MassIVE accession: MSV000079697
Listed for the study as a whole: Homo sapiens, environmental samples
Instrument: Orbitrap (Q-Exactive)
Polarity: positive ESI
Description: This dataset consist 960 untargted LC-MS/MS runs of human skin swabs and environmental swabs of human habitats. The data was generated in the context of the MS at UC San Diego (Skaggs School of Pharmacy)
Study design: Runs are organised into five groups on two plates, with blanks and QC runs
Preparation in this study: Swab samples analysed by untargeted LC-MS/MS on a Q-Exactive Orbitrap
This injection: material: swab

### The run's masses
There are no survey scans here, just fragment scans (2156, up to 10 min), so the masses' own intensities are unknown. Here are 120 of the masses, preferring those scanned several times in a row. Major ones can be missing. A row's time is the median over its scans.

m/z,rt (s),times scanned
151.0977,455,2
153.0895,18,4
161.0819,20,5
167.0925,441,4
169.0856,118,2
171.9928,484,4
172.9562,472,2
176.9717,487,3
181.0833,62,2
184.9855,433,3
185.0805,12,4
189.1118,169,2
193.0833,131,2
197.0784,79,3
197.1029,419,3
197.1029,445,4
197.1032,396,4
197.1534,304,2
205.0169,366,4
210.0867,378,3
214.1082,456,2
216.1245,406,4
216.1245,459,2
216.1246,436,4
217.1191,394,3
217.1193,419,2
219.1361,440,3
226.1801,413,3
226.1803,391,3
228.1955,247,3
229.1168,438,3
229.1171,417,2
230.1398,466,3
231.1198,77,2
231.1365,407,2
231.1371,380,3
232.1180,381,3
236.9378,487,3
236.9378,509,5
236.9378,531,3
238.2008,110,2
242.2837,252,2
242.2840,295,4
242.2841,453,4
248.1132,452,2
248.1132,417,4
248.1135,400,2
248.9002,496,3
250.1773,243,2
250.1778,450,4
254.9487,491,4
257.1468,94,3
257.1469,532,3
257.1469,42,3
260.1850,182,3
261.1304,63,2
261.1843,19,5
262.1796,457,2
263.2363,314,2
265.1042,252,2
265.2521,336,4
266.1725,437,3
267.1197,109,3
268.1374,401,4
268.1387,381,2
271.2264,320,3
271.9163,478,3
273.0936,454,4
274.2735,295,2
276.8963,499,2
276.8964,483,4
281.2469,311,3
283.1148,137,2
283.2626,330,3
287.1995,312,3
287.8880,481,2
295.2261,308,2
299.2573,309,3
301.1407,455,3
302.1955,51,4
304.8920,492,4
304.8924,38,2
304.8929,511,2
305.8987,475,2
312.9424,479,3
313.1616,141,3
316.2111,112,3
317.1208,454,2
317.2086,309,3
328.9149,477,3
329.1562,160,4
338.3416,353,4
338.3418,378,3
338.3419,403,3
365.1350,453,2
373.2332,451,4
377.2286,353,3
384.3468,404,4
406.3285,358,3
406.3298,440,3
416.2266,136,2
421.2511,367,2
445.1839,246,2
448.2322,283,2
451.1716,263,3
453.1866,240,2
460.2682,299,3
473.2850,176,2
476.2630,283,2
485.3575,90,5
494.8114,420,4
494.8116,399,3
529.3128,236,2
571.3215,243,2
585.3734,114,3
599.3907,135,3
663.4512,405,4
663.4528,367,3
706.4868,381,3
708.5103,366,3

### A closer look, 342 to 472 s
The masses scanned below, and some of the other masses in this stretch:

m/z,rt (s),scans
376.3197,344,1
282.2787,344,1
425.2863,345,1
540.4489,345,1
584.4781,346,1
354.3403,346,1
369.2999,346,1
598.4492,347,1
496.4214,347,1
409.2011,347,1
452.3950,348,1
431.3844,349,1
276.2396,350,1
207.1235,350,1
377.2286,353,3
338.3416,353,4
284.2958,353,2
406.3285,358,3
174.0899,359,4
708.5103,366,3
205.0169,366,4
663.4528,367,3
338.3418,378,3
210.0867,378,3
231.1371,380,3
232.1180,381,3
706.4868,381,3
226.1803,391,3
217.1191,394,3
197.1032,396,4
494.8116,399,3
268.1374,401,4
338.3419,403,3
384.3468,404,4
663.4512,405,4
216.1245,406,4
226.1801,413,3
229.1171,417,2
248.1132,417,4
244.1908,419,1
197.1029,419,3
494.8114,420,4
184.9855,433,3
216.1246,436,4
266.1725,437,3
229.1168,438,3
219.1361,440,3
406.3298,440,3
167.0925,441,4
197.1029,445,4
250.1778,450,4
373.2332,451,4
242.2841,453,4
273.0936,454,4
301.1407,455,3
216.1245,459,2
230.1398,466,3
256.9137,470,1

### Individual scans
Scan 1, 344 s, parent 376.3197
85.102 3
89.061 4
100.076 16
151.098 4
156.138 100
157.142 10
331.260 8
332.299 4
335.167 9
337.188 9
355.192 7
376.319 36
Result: Small ions: 156.138 C9H18NO+, 100.076 C5H10NO+. Formula candidates: C24H42NO2+, score 0.48. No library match.

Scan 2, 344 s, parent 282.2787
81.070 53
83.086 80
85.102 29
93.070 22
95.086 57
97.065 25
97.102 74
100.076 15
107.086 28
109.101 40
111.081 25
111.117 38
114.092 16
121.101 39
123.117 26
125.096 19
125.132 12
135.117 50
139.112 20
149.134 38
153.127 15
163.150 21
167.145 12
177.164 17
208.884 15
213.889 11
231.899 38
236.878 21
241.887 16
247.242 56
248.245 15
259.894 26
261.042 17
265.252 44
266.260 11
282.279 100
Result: A weak lead: FA 18:1 amide, C18H35NO, [M+H]+. (p = 0.62).
Peak formulas, by exact mass: 282.279 = precursor | 265.252 = C18H33O+ loss of NH3 | 247.242 = C18H31+ loss of H2O + NH3 | 153.127 = C10H17O+ | 139.112 = C9H15O+ | 135.117 = C10H15+ | 125.132 = C9H17+ | 125.096 = C8H13O+ | 123.117 = C9H15+ | 121.101 = C9H13+ | 114.092 = C6H12NO+ | 111.117 = C8H15+ | 111.081 = C7H11O+ | 109.101 = C8H13+ | 107.086 = C8H11+ | 100.076 = C5H10NO+ | 97.102 = C7H13+ | 97.065 = C6H9O+ | 95.086 = C7H11+ | 93.070 = C7H9+ | 85.102 = C6H13+ | 83.086 = C6H11+ | 81.070 = C6H9+

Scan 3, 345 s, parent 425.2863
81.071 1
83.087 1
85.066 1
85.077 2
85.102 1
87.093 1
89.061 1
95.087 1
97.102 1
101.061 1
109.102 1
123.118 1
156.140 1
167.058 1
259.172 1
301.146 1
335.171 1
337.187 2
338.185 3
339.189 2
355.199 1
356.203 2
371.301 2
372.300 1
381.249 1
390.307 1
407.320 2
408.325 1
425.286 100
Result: Composition C22H42NaO6+; not identified further. This scan alone may not settle the call.

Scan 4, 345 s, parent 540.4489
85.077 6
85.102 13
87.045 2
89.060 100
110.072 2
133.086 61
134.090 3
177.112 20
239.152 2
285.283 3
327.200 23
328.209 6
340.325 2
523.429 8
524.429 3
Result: [M+NH4]+ of C28H58O8; a weak lead is CCCCCCCCCCCCCCOCCOCCOCCOCCOCCOCCOCCO or something close to it. (p = 0.58). Likely class: Organooxygen compounds.
Peak formulas, by exact mass: 85.102 = C6H13+

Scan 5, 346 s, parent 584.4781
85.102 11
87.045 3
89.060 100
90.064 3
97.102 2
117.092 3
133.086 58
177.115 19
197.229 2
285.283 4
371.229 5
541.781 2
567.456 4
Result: Small ions: 133.086 C6H13O3+, 89.060 C4H9O2+. Commonly read as 133.086 (polyethylene glycol unit), 89.060 (polyethylene glycol unit), though other structures fit. Formula: undetermined. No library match.

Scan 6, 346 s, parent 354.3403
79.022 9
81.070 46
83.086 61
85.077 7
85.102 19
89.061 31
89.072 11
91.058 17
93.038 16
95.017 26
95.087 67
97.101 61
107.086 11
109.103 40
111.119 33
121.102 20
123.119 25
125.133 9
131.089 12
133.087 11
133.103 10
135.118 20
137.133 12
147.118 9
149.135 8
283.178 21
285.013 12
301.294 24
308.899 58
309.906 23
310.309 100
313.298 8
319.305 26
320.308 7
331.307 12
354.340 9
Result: Precursor loses H2O + NH3 to 319.305. Small ions: 97.101 C7H13+, 83.086 C6H11+, 81.070 C6H9+. Formula: undetermined. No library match.

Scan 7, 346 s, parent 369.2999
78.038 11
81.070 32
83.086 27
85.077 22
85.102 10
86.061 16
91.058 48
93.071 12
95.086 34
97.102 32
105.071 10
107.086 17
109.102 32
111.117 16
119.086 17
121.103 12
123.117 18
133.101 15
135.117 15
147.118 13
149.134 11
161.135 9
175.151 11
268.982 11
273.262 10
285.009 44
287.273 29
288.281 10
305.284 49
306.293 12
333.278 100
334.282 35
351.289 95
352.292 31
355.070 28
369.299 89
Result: Ion C22H41O4+, likely [M+H]+ of C22H40O4; structure open.

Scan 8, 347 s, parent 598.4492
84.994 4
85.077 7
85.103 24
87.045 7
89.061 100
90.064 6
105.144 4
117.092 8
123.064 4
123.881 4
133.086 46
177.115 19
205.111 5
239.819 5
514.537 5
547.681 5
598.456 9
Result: Composition C30H64NO10+; not identified further. This scan alone may not settle the call.

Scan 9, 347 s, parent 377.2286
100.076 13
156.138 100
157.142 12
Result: Small ions: 156.138 C9H18NO+, 100.076 C5H10NO+. Formula: undetermined. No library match.

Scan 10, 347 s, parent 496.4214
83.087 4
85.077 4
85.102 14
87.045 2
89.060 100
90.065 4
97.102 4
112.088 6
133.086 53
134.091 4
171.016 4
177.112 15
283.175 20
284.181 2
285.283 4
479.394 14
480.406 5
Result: [M+NH4]+ of C26H54O7; a weak lead is 3,6,9,12,15,18-Hexaoxadotriacontan-1-ol, CCCCCCCCCCCCCCOCCOCCOCCOCCOCCOCCO or something close to it. (p = 0.59). Likely class: Organooxygen compounds.
Peak formulas, by exact mass: 479.394 = C26H55O7+ loss of NH3 | 283.175 = C12H27O7+ | 85.102 = C6H13+

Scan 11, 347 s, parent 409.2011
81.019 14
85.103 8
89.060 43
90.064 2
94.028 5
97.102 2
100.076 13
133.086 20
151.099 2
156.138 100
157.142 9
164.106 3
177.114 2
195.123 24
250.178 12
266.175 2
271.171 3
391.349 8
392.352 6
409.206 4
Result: Small ions: 133.086 C6H13O3+, 100.076 C5H10NO+, 89.060 C4H9O2+. Commonly read as 133.086 (polyethylene glycol unit), 89.060 (polyethylene glycol unit), though other structures fit. Formula: undetermined. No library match.

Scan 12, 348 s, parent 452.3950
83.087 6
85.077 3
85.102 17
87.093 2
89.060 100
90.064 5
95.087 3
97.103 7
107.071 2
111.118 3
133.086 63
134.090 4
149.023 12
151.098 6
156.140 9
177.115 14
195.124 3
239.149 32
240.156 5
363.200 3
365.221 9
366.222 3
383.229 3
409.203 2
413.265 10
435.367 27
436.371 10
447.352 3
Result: [M+NH4]+ of C24H50O6; a weak lead is CCCCCCCCCCCCCCOCCOCCOCCOCCOCCO or something close to it. (p = 0.55). Likely class: Organooxygen compounds.
Peak formulas, by exact mass: 239.149 = C10H23O6+ | 85.102 = C6H13+

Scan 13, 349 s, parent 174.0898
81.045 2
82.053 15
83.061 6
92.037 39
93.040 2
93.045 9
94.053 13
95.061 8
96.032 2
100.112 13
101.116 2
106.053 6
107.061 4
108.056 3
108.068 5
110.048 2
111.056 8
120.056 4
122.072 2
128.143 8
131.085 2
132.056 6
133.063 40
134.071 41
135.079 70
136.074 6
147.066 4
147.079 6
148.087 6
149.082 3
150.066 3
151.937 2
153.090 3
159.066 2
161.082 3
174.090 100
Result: Small ions: 134.071 C7H8N3+, 132.056 C7H6N3+, 120.056 C6H6N3+, 107.061 C6H7N2+, 95.061 C5H7N2+, 83.061 C4H7N2+. Formula: undetermined. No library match.

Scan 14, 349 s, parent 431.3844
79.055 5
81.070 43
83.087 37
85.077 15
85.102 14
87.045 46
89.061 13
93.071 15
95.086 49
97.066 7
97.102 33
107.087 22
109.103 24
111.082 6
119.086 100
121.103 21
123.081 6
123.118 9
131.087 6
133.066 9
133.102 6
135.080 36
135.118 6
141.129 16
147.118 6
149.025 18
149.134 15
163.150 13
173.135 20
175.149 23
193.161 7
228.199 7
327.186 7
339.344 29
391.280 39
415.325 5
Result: Small ions: 147.118 C11H15+, 135.080 C9H11O+, 119.086 C9H11+, 97.102 C7H13+, 95.086 C7H11+, 87.045 C4H7O2+, 81.070 C6H9+. Formula candidates: C24H51N2O4+, score 0.22. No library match.

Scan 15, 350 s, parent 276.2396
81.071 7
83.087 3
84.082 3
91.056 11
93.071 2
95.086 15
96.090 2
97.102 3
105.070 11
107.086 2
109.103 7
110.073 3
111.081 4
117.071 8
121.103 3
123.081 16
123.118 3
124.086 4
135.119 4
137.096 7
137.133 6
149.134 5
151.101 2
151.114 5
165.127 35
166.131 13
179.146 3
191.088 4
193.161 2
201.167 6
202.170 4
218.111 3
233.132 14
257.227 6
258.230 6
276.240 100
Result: Best ion formula, uncertain: C19H31O+. What was isolated is the M+1 isotope of that ion.

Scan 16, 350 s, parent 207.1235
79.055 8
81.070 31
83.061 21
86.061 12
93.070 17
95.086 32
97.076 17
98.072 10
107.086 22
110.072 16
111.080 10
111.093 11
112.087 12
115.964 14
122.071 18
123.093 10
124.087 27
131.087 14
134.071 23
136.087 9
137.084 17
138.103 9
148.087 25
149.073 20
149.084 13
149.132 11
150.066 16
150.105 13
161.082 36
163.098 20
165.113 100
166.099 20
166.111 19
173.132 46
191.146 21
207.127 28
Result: Best ion formula, uncertain: C10H15N4O+. This scan alone may not settle the call. (p = 0.86).
Peak formulas, by exact mass: 207.127 = precursor | 166.111 = C9H14N2O+• | 165.113 = C8H13N4+ loss of C2H2O | 163.098 = C8H11N4+ loss of C2H4O | 161.082 = C8H9N4+ loss of C2H6O | 150.066 = C7H8N3O+ loss of C3H7N | 149.084 = C9H11NO+• | 148.087 = C8H10N3+ loss of C2H5NO | 138.103 = C7H12N3+ loss of C3H3NO | 137.084 = C8H11NO+• | 136.087 = C7H10N3+ loss of C3H5NO | 134.071 = C7H8N3+ loss of C3H7NO | 124.087 = C6H10N3+ loss of C4H5NO | 122.071 = C6H8N3+ loss of C4H7NO | 112.087 = C5H10N3+ loss of C5H5NO | 111.080 = C7H11O+ loss of C3H4N4 | 110.072 = C5H8N3+ loss of C5H7NO | 107.086 = C8H11+ | 98.072 = C4H8N3+ | 97.076 = C5H9N2+ | 95.086 = C7H11+ | 93.070 = C7H9+ | 86.061 = C4H8NO+ | 83.061 = C4H7N2+ | 81.070 = C6H9+ | 79.055 = C6H7+

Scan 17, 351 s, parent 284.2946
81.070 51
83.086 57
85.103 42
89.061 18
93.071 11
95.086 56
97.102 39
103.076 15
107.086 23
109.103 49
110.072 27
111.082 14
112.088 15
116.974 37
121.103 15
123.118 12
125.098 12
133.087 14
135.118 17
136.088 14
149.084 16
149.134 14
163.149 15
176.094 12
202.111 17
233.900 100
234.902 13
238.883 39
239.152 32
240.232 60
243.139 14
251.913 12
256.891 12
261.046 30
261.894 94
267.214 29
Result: Small ions: 83.086 C6H11+, 81.070 C6H9+. Formula: undetermined. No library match.

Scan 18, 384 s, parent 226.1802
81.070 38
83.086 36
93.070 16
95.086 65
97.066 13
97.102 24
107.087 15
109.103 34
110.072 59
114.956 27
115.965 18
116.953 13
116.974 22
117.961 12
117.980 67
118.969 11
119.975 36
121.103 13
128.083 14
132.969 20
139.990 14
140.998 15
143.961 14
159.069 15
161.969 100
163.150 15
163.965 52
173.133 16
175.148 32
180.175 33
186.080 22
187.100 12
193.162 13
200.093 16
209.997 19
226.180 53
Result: Best ion formula, uncertain: C13H24NO2+. This spectrum alone may not be enough to confirm it. Much of the strong signal is not assigned to this ion.

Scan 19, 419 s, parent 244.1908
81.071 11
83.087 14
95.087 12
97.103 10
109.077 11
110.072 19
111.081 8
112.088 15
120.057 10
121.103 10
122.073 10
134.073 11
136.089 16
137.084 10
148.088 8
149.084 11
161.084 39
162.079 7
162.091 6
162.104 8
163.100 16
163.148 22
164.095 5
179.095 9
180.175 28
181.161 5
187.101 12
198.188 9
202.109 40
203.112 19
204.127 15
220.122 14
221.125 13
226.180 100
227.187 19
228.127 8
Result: Ion C13H26NO3+, likely [M+H]+ of C13H25NO3; structure open.

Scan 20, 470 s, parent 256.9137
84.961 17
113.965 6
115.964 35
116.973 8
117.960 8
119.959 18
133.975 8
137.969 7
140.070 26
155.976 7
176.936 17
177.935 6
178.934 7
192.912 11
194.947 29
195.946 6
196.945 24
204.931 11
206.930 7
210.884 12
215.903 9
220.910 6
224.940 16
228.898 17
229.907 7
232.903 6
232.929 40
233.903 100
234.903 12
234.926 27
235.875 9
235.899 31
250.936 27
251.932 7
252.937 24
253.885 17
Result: Reads as inorganic or metal-containing ion. (p = 0.80)

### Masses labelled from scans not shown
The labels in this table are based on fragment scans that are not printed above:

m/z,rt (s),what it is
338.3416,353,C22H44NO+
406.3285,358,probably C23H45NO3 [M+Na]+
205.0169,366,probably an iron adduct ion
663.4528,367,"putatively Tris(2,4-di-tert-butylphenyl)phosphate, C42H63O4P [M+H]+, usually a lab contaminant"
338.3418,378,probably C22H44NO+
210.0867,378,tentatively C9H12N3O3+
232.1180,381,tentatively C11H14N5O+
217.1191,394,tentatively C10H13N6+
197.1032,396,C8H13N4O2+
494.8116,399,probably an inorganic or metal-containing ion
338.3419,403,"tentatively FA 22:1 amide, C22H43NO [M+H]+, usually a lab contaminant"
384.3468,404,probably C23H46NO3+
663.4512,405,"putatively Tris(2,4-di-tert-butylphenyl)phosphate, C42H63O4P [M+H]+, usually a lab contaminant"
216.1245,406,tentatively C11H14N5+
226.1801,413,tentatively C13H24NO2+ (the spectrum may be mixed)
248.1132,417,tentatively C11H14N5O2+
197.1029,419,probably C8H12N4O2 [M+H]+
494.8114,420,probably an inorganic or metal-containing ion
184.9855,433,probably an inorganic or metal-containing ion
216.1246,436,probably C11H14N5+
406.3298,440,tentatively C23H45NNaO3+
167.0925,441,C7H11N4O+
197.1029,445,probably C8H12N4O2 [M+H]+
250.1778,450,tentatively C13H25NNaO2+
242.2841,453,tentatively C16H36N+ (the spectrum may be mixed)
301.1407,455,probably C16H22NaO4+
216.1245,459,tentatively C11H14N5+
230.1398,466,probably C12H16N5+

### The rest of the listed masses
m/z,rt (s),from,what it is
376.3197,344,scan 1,unlabelled
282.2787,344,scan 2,"tentatively FA 18:1 amide, C18H35NO [M+H]+, usually a lab contaminant"
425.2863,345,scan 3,probably C22H42NaO6+
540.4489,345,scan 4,"tentatively CCCCCCCCCCCCCCOCCOCCOCCOCCOCCOCCOCCO or an isomer, C28H58O8 [M+NH4]+, usually a lab contaminant"
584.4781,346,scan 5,unlabelled
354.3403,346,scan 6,unlabelled
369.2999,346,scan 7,probably C22H40O4 [M+H]+
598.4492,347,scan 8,probably C30H64NO10+
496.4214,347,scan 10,"tentatively 3,6,9,12,15,18-Hexaoxadotriacontan-1-ol or an isomer, C26H54O7 [M+NH4]+, usually a lab contaminant"
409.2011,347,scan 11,unlabelled
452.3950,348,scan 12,"tentatively CCCCCCCCCCCCCCOCCOCCOCCOCCOCCO or an isomer, C24H50O6 [M+NH4]+, usually a lab contaminant"
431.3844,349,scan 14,unlabelled
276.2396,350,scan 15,perhaps an isotope peak of C19H31O+
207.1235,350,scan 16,tentatively C10H15N4O+
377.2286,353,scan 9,unlabelled
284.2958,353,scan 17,unlabelled
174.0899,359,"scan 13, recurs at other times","unlabelled (perhaps background, or a peak's tail)"
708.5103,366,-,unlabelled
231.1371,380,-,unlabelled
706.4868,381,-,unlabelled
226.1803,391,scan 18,tentatively C13H24NO2+ (the spectrum may be mixed)
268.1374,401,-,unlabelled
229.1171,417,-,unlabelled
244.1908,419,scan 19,probably C13H25NO3 [M+H]+
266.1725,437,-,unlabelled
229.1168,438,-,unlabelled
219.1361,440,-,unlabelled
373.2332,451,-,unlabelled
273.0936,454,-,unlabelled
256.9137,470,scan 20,probably an inorganic or metal-containing ion